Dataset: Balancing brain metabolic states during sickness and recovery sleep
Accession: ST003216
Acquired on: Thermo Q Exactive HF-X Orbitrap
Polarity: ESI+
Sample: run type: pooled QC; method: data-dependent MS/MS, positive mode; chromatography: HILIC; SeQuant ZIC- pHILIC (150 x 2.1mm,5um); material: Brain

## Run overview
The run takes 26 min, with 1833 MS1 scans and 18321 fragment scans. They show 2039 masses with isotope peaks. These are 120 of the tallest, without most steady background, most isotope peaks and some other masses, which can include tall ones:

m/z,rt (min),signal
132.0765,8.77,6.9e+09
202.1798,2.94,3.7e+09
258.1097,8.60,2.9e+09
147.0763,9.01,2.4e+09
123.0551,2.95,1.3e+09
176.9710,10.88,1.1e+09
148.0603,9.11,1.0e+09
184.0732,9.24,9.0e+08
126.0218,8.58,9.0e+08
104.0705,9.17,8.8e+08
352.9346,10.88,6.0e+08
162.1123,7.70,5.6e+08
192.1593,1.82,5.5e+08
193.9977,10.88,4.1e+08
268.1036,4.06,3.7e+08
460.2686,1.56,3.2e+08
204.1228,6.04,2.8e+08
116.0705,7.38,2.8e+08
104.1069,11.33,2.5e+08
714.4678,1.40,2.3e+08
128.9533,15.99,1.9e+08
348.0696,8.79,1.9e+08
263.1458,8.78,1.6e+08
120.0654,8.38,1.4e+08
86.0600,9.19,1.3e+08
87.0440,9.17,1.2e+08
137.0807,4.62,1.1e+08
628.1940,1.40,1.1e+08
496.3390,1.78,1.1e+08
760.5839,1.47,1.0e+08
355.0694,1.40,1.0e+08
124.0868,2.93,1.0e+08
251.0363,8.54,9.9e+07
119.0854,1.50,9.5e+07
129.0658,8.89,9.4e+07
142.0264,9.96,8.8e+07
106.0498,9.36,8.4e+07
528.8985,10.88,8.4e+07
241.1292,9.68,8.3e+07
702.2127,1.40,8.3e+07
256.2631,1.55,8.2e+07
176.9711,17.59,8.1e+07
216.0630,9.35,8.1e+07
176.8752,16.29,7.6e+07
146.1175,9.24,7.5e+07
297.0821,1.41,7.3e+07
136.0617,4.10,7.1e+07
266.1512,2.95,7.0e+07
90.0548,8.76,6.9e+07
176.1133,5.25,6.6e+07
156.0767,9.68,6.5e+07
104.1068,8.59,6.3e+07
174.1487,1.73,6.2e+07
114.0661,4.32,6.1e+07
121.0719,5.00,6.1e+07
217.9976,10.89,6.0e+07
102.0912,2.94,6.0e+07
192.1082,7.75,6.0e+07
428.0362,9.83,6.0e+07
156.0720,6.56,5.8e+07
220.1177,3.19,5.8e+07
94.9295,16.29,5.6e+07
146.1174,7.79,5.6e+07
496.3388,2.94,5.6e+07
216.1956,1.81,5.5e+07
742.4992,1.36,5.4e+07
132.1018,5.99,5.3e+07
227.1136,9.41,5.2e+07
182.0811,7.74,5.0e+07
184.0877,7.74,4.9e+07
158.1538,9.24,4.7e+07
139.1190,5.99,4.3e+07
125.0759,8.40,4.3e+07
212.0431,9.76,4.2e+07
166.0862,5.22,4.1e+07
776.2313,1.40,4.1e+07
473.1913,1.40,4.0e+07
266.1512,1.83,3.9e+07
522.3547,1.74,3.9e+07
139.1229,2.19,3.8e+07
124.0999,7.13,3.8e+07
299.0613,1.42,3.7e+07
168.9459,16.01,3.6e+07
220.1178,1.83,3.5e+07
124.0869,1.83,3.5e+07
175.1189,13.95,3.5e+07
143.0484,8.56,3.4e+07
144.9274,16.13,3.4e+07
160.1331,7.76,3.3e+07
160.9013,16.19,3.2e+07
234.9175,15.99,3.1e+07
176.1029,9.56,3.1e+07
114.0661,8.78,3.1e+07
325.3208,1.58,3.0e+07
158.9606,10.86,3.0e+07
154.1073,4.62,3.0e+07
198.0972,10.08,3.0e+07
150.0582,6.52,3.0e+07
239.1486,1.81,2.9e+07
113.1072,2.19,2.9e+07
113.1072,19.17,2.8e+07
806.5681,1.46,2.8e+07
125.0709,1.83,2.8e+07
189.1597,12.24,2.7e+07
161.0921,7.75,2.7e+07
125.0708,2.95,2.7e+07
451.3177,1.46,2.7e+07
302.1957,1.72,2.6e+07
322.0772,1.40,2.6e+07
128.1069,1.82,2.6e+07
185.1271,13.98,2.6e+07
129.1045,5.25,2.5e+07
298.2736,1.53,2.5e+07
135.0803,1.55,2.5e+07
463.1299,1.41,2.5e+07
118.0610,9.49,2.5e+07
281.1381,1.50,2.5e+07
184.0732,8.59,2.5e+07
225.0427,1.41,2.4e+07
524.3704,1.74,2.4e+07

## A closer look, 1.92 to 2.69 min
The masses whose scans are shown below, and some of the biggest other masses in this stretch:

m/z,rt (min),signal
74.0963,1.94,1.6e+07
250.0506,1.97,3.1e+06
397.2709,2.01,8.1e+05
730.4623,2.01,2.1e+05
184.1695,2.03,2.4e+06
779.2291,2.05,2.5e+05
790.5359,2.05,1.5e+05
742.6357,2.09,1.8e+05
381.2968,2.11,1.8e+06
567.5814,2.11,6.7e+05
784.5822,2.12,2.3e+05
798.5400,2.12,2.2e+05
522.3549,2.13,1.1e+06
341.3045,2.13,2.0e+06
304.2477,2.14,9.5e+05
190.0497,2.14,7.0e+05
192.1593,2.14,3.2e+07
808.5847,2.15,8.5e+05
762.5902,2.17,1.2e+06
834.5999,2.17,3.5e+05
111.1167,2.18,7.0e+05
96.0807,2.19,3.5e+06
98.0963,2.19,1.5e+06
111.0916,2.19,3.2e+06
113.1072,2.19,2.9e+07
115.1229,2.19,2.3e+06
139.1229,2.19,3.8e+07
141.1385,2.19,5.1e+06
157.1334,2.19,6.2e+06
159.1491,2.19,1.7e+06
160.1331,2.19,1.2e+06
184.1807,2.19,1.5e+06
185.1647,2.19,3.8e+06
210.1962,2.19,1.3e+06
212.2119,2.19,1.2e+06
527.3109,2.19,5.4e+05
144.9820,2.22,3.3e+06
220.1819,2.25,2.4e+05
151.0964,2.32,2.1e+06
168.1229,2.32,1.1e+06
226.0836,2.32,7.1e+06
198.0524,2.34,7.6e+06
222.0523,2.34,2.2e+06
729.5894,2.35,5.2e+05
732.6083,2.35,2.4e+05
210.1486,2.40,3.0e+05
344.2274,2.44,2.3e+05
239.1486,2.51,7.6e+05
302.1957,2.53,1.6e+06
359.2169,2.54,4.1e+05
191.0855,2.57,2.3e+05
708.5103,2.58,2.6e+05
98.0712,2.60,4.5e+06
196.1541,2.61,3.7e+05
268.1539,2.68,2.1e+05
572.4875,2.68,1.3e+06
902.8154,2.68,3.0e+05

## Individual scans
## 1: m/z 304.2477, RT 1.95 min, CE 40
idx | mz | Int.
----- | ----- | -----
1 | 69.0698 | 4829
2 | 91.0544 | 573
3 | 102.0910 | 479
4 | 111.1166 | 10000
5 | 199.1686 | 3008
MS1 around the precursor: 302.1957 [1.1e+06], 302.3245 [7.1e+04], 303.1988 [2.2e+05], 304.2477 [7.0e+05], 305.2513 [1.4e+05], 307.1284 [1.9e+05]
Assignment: The ion is C16H34NO4+. Estimated probability 1.00. Likely class: Carboxylic acids and derivatives.
Peak formulas, by exact mass:
- m/z 199.1686 C12H23O2+
- m/z 111.1166 C8H15+
- m/z 91.0544 C7H7+
- m/z 69.0698 C5H9+

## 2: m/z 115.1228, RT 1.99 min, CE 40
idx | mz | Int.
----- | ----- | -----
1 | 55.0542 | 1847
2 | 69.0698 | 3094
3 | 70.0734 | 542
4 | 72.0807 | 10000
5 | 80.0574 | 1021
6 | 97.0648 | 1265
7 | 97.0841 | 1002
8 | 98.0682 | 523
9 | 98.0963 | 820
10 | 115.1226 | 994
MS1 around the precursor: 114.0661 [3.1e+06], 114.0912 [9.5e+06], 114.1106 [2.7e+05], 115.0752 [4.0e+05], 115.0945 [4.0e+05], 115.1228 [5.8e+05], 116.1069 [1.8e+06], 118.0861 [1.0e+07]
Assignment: Ion C6H15N2+, likely [M+H]+ of C6H14N2; structure open. Estimated probability 0.72. The spectrum may be mixed.
Peak formulas, by exact mass:
- m/z 115.1226 C6H15N2+ (precursor)
- m/z 98.0963 C6H12N+ loss of NH3
- m/z 72.0807 C4H10N+ loss of C2H5N
- m/z 69.0698 C5H9+ loss of CH6N2
- m/z 55.0542 C4H7+ loss of C2H8N2

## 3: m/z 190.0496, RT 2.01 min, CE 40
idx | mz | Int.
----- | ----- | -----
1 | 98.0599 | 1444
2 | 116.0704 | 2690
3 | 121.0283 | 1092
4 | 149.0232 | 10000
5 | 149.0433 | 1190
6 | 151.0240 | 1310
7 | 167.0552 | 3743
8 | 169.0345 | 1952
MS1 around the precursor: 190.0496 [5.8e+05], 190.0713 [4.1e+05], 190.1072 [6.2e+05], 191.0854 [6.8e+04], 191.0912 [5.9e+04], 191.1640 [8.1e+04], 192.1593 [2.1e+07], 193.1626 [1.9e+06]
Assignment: The ion is C10H8NO3+. A better scan would help confirm this. The spectrum may be mixed.

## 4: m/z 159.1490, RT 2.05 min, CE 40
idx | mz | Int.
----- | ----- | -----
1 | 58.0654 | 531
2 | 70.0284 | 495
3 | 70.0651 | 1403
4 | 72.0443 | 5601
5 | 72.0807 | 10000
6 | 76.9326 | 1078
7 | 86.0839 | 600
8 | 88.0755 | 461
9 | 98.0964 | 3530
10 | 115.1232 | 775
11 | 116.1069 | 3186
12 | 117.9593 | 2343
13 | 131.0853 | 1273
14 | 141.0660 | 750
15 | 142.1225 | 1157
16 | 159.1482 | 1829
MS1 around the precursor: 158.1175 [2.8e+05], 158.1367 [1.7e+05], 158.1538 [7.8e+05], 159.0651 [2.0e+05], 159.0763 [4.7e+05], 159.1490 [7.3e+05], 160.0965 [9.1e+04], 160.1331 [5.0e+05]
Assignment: Ion C8H19N2O+, likely [M+H]+ of C8H18N2O; structure open. Estimated probability 0.86. The spectrum may be mixed.
Peak formulas, by exact mass:
- m/z 159.1482 C8H19N2O+ (precursor)
- m/z 142.1225 C8H16NO+ loss of NH3
- m/z 116.1069 C6H14NO+ loss of C2H5N
- m/z 115.1232 C6H15N2+ loss of C2H4O
- m/z 98.0964 C6H12N+ loss of C2H7NO
- m/z 88.0755 C4H10NO+ loss of C4H9N
- m/z 72.0807 C4H10N+ loss of C4H9NO
- m/z 72.0443 C3H6NO+ loss of C5H13N
- m/z 70.0651 C4H8N+ loss of C4H11NO
- m/z 70.0284 C3H4NO+
- m/z 58.0654 C3H8N+

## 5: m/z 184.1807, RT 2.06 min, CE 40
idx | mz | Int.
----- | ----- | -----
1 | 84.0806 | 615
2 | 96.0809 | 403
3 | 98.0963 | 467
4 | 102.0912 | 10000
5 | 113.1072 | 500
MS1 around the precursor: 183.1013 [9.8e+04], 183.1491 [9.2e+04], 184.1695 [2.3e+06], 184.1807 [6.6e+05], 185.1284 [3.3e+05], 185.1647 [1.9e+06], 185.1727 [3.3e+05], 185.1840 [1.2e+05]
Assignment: The ion is C10H22N3+. Another ion of the same compound would help confirm this. Much of the strong signal is not assigned to this ion. The spectrum may be mixed.

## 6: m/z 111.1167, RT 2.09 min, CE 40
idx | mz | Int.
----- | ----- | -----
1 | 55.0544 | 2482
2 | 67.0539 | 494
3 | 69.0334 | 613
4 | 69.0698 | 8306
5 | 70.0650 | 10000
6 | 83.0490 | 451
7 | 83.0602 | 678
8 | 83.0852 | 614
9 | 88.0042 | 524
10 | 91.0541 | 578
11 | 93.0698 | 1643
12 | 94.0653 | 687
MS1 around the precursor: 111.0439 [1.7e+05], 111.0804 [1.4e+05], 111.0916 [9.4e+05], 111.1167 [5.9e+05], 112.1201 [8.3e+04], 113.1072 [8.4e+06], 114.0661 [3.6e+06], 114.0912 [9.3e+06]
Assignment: Neutral losses: C3H6 to 69.0698. Fragments with one fitting formula: 83.0852 C6H11+, 69.0698 C5H9+, 55.0544 C4H7+. The spectrum may be mixed.

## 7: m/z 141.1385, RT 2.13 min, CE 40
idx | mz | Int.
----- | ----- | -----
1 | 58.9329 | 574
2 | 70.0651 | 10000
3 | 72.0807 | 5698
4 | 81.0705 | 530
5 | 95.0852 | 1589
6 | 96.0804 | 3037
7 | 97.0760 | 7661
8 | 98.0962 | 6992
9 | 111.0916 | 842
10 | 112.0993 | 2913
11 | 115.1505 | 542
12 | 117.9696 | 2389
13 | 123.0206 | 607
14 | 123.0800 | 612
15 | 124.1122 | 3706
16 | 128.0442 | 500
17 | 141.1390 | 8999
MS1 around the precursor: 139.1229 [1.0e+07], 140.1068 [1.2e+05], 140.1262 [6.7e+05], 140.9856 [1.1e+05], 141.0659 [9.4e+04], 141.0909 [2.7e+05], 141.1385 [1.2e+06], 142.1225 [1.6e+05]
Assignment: The ion is C8H17N2+. Estimated probability 1.00.
Peak formulas, by exact mass:
- m/z 141.1390 C8H17N2+ (precursor)
- m/z 124.1122 C8H14N+ loss of NH3
- m/z 111.0916 C6H11N2+ loss of C2H6
- m/z 98.0962 C6H12N+ loss of C2H5N
- m/z 97.0760 C5H9N2+ loss of C3H8
- m/z 96.0804 C6H10N+ loss of C2H7N
- m/z 95.0852 C7H11+ loss of CH6N2
- m/z 81.0705 C6H9+ loss of C2H8N2
- m/z 72.0807 C4H10N+ loss of C4H7N
- m/z 70.0651 C4H8N+ loss of C4H9N

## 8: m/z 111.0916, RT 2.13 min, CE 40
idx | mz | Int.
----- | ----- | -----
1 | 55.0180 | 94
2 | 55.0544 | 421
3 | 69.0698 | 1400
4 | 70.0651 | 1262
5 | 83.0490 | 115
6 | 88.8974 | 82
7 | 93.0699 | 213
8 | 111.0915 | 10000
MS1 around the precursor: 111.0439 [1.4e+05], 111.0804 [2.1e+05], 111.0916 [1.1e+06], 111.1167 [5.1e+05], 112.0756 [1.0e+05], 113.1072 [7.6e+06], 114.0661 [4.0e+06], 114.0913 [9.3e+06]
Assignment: The ion is C6H11N2+. Estimated probability 1.00.
Peak formulas, by exact mass:
- m/z 111.0915 C6H11N2+ (precursor)
- m/z 70.0651 C4H8N+ loss of C2H3N
- m/z 69.0698 C5H9+ loss of CH2N2
- m/z 55.0544 C4H7+ loss of C2H4N2

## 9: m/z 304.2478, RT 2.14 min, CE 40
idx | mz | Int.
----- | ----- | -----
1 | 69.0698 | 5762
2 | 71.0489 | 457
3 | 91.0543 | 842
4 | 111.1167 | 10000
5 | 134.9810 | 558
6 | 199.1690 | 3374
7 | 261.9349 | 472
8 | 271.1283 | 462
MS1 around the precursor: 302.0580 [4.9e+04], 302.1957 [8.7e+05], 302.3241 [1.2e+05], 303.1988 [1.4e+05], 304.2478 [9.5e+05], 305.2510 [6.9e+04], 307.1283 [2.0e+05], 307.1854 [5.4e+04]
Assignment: The ion is C16H34NO4+. Estimated probability 1.00. Likely class: Carboxylic acids and derivatives.
Peak formulas, by exact mass:
- m/z 199.1690 C12H23O2+
- m/z 111.1167 C8H15+
- m/z 91.0543 C7H7+
- m/z 71.0489 C4H7O+
- m/z 69.0698 C5H9+

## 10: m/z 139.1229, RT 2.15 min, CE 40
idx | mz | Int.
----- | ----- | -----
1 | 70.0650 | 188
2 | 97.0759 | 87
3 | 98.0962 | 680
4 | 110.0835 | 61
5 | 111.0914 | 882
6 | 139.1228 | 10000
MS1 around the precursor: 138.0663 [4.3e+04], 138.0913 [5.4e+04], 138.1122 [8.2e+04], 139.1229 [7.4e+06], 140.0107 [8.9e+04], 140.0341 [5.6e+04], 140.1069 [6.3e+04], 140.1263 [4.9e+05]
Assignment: The ion is C8H15N2+. Estimated probability 1.00.
Peak formulas, by exact mass:
- m/z 139.1228 C8H15N2+ (precursor)
- m/z 111.0914 C6H11N2+ loss of C2H4
- m/z 98.0962 C6H12N+ loss of C2H3N
- m/z 97.0759 C5H9N2+ loss of C3H6
- m/z 70.0650 C4H8N+ loss of C4H7N

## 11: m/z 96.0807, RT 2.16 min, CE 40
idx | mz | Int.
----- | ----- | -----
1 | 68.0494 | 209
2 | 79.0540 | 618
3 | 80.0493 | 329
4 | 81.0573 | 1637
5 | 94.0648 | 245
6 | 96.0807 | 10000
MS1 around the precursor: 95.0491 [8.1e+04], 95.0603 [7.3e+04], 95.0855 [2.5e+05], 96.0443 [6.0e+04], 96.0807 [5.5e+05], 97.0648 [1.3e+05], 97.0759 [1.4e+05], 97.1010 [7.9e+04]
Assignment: The ion is C6H10N+. Estimated probability 1.00.
Peak formulas, by exact mass:
- m/z 96.0807 C6H10N+ (precursor)
- m/z 80.0493 C5H6N+ loss of CH4
- m/z 79.0540 C6H7+ loss of NH3
- m/z 68.0494 C4H6N+ loss of C2H4

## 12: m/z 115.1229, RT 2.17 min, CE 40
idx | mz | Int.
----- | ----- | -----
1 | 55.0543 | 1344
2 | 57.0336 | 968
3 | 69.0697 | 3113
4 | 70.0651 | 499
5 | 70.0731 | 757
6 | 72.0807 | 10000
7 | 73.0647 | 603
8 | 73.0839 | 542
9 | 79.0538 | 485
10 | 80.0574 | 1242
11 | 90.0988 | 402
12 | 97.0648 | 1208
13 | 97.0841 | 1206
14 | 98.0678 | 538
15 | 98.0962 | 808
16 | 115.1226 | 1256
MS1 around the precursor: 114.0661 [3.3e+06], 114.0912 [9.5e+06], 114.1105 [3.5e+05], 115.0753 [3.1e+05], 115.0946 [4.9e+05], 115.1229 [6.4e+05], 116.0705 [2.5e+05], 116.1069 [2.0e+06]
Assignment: Ion C6H15N2+, likely [M+H]+ of C6H14N2; structure open. Estimated probability 0.71. The spectrum may be mixed.
Peak formulas, by exact mass:
- m/z 115.1226 C6H15N2+ (precursor)
- m/z 98.0962 C6H12N+ loss of NH3
- m/z 72.0807 C4H10N+ loss of C2H5N
- m/z 70.0651 C4H8N+ loss of C2H7N
- m/z 69.0697 C5H9+ loss of CH6N2
- m/z 55.0543 C4H7+ loss of C2H8N2

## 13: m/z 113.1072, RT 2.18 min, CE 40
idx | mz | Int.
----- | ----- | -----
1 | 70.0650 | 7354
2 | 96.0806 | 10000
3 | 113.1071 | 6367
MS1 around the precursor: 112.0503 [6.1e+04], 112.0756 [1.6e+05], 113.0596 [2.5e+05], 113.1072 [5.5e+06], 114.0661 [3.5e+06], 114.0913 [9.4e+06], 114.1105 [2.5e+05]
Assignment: The ion is C6H13N2+. Estimated probability 1.00.
Peak formulas, by exact mass:
- m/z 96.0806 C6H10N+ loss of NH3
- m/z 70.0650 C4H8N+ loss of C2H5N

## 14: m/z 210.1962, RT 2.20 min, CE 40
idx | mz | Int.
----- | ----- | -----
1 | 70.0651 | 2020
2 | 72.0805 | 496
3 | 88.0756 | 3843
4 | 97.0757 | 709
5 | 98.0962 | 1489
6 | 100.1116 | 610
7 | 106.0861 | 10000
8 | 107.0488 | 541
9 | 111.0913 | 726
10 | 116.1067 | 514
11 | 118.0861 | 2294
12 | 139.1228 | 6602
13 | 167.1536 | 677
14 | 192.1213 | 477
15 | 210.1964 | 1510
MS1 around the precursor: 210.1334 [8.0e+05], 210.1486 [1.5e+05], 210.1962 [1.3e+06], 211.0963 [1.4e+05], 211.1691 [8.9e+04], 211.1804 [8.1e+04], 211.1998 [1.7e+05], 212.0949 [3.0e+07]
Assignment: Ion formula probably C12H24N3+. This spectrum alone may not be enough to confirm it.

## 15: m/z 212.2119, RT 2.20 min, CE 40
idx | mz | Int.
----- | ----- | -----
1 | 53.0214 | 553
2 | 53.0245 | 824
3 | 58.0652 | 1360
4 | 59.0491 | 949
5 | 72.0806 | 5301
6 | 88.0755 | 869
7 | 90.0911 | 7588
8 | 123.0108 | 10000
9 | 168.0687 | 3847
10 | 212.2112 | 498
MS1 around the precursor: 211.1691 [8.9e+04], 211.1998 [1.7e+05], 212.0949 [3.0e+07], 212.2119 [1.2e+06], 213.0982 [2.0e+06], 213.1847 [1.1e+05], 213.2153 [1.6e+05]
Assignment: Fragments with one fitting formula: 72.0806 C4H10N+, 58.0652 C3H8N+. The spectrum may be mixed.

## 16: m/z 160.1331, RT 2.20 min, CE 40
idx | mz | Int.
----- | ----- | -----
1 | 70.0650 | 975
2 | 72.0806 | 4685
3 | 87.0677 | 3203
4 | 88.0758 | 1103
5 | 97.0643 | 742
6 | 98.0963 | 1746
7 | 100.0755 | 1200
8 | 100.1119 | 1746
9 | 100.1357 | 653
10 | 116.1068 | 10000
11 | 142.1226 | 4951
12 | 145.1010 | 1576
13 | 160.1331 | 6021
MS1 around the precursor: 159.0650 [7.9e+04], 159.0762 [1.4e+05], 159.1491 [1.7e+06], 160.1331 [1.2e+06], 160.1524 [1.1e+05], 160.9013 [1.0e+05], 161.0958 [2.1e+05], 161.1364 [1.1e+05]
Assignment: The ion is C8H18NO2+. Estimated probability 1.00.
Peak formulas, by exact mass:
- m/z 160.1331 C8H18NO2+ (precursor)
- m/z 142.1226 C8H16NO+ loss of H2O
- m/z 116.1068 C6H14NO+ loss of C2H4O
- m/z 100.1119 C6H14N+ loss of C2H4O2
- m/z 100.0755 C5H10NO+ loss of C3H8O
- m/z 98.0963 C6H12N+ loss of C2H6O2
- m/z 97.0643 C6H9O+
- m/z 88.0758 C4H10NO+ loss of C4H8O
- m/z 72.0806 C4H10N+ loss of C4H8O2
- m/z 70.0650 C4H8N+ loss of C4H10O2

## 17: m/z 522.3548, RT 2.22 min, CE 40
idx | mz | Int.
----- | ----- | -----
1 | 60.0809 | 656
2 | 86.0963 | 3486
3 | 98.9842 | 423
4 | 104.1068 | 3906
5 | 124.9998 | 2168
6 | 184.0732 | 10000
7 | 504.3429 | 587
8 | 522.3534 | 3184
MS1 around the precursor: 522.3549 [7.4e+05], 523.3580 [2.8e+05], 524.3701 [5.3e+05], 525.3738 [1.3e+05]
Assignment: LPC 18:1, C26H52NO7P, [M+H]+; lysophosphatidylcholine by its class-specific fragments.
Peak formulas, by exact mass:
- m/z 522.3534 C26H53NO7P+ (precursor)
- m/z 504.3429 C26H51NO6P+ loss of H2O
- m/z 184.0732 C5H15NO4P+
- m/z 124.9998 C2H6O4P+
- m/z 104.1068 C5H14NO+
- m/z 98.9842 H4O4P+
- m/z 86.0963 C5H12N+
- m/z 60.0809 C3H10N+

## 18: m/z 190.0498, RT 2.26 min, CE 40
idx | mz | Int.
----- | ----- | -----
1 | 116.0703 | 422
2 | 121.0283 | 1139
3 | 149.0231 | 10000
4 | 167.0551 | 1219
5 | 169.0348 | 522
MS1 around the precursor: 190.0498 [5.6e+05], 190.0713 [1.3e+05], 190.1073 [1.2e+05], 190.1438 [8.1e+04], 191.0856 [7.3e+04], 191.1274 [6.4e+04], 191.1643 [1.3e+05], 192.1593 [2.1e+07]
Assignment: Ion formula probably C10H8NO3+. Estimated probability 0.66.
Peak formulas, by exact mass:
- m/z 149.0231 C8H5O3+ loss of C2H3N
- m/z 121.0283 C7H5O2+ loss of C3H3NO

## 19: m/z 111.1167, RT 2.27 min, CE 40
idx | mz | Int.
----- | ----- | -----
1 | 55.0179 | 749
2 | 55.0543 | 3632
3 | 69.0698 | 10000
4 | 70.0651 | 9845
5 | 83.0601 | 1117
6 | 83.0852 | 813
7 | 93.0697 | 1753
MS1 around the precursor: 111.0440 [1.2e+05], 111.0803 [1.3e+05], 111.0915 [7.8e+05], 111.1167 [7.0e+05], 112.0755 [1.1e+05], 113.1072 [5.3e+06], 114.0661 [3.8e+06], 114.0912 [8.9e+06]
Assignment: Neutral losses: C3H6 to 69.0698, C4H8 to 55.0543. Fragments with one fitting formula: 83.0852 C6H11+, 69.0698 C5H9+, 55.0543 C4H7+. The spectrum may be mixed.

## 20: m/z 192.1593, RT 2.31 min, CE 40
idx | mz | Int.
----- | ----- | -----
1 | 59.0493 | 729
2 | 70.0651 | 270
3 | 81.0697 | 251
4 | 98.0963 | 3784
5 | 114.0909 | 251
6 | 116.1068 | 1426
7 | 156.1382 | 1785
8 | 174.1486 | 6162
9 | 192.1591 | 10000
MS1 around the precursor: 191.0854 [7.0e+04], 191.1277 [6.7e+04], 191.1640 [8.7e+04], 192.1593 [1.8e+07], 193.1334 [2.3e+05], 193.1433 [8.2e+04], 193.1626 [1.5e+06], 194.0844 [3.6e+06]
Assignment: [M+H]+, C9H21NO3, CC(O)CN(CC(C)O)CC(C)O, Triisopropanolamine [level 2].
Peak formulas, by exact mass:
- m/z 192.1591 C9H22NO3+ (precursor)
- m/z 174.1486 C9H20NO2+ loss of H2O
- m/z 156.1382 C9H18NO+ loss of 2 H2O
- m/z 116.1068 C6H14NO+ loss of C3H8O2
- m/z 114.0909 C6H12NO+
- m/z 98.0963 C6H12N+
- m/z 81.0697 C6H9+
- m/z 59.0493 C3H7O+

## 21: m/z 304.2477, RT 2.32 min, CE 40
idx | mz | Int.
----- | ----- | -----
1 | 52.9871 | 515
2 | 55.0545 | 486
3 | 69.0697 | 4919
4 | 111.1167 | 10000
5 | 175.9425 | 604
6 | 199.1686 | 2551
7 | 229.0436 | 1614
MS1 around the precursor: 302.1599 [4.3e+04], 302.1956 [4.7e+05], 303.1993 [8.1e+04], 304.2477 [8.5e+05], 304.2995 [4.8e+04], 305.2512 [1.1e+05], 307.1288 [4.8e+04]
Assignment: Likely 2,2,4-Trimethyl-1,3-pentadienol diisobutyrate, CC(C)C(=O)OCC(C)(C)C(OC(=O)C(C)C)C(C)C or a close isomer (C16H30O4, [M+NH4]+). Estimated probability 0.88. Likely class: Carboxylic acids and derivatives.
Peak formulas, by exact mass:
- m/z 199.1686 C12H23O2+
- m/z 111.1167 C8H15+
- m/z 69.0697 C5H9+
- m/z 55.0545 C4H7+
Chance of each structure for C16H30O4 [M+NH4]+:
- 2,2,4-Trimethyl-1,3-pentadienol diisobutyrate, CC(C)C(=O)OCC(C)(C)C(OC(=O)C(C)C)C(C)C (44%)
- not listed (56%)

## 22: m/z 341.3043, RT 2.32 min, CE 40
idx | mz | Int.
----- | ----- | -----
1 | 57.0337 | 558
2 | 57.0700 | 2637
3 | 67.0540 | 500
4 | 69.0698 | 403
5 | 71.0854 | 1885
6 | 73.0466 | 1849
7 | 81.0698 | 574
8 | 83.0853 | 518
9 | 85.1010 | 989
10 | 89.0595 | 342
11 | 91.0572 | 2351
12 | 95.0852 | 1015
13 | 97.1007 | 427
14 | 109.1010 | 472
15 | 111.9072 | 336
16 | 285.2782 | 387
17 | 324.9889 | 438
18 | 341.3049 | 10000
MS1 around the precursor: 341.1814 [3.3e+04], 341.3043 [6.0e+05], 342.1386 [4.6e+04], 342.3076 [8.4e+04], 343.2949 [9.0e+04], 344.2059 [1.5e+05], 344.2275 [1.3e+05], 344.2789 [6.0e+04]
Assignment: Probably MG 18:0, C21H42O4, as [M+H-H2O]+. Estimated probability 0.83.
Peak formulas, by exact mass:
- m/z 341.3049 C21H41O3+ (precursor)
- m/z 285.2782 C18H37O2+ loss of C3H4O
- m/z 109.1010 C8H13+
- m/z 97.1007 C7H13+
- m/z 95.0852 C7H11+
- m/z 85.1010 C6H13+
- m/z 83.0853 C6H11+
- m/z 81.0698 C6H9+
- m/z 71.0854 C5H11+
- m/z 69.0698 C5H9+
- m/z 67.0540 C5H7+
- m/z 57.0700 C4H9+
- m/z 57.0337 C3H5O+

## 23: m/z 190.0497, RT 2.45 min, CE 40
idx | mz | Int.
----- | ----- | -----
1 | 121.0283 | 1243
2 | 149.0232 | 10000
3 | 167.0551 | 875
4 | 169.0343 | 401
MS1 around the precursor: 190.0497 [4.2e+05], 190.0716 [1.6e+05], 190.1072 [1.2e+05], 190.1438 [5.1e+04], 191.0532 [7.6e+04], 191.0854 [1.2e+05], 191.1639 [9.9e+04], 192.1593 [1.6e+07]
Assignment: Ion formula probably C10H8NO3+. Estimated probability 0.66.
Peak formulas, by exact mass:
- m/z 149.0232 C8H5O3+ loss of C2H3N
- m/z 121.0283 C7H5O2+ loss of C3H3NO

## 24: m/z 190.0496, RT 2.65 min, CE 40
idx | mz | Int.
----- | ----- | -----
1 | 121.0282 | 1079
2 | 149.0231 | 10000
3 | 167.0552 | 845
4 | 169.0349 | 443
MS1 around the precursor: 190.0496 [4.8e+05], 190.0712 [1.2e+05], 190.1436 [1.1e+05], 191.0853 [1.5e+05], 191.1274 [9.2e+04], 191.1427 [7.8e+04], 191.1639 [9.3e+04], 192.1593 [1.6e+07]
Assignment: Ion formula probably C10H8NO3+. Estimated probability 0.66.
Peak formulas, by exact mass:
- m/z 149.0231 C8H5O3+ loss of C2H3N
- m/z 121.0282 C7H5O2+ loss of C3H3NO

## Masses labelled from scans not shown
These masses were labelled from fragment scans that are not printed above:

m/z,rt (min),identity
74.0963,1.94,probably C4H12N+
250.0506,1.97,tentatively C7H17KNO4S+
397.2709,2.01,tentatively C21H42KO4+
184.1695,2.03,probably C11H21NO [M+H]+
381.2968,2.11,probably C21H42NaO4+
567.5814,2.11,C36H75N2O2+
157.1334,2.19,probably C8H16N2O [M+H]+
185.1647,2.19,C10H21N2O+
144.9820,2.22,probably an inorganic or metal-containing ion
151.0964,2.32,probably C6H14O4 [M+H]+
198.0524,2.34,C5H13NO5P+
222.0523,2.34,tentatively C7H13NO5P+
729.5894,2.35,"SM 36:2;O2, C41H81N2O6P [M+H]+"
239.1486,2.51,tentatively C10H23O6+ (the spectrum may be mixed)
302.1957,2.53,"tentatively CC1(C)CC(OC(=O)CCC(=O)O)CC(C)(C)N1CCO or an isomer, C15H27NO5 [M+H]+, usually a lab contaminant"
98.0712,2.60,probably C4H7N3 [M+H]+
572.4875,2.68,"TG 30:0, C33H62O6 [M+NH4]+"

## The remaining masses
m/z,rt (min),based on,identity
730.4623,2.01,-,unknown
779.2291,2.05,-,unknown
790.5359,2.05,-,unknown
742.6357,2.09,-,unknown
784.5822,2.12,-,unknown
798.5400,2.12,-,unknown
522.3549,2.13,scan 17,"LPC 18:1, C26H52NO7P [M+H]+"
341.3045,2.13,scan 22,"likely MG 18:0, C21H42O4 [M+H-H2O]+"
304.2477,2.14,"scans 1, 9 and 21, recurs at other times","likely 2,2,4-Trimethyl-1,3-pentadienol diisobutyrate or an isomer, C16H30O4 [M+NH4]+, usually a lab contaminant (perhaps background, or a peak's tail)"
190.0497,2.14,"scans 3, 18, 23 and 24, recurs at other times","probably C10H8NO3+ (the spectrum may be mixed) (perhaps background, or a peak's tail)"
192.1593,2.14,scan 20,"putatively Triisopropanolamine, C9H21NO3 [M+H]+, usually a lab contaminant"
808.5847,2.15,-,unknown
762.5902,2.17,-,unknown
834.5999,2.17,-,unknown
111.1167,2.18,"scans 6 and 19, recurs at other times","unknown (perhaps background, or a peak's tail)"
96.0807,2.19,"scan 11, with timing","C6H10N+, probably an in-source fragment of the molecule that gives 113.1072 (C6H13N2+)"
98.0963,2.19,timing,probably [M+H-NH3]+ of the molecule that gives 115.1229 (C6H14N2)
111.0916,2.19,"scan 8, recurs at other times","C6H11N2+ (perhaps background, or a peak's tail)"
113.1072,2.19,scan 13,C6H13N2+
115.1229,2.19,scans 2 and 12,probably C6H14N2 [M+H]+ (the spectrum may be mixed)
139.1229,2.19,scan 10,C8H15N2+
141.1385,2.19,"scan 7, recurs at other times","C8H17N2+ (perhaps background, or a peak's tail)"
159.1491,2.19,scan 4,probably C8H18N2O [M+H]+ (the spectrum may be mixed)
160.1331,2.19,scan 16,C8H18NO2+
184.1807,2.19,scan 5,probably C10H22N3+ (the spectrum may be mixed)
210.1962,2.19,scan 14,tentatively C12H24N3+
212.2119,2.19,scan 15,unknown
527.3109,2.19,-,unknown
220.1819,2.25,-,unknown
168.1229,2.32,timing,probably [M+NH4]+ of the molecule that gives 151.0964 (C6H14O4)
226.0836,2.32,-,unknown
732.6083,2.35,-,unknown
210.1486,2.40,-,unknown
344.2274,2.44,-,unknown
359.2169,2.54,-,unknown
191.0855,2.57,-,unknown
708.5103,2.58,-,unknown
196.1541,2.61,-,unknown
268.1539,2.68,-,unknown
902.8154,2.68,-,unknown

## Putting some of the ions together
- At 2.19 min, 2 masses probably come from one molecule, C6H14N2: 115.1229 [M+H]+ and 98.0963 [M+H-NH3]+.
- At 2.32 min, 2 masses probably come from one molecule, C6H14O4: 151.0964 [M+H]+ and 168.1229 [M+NH4]+.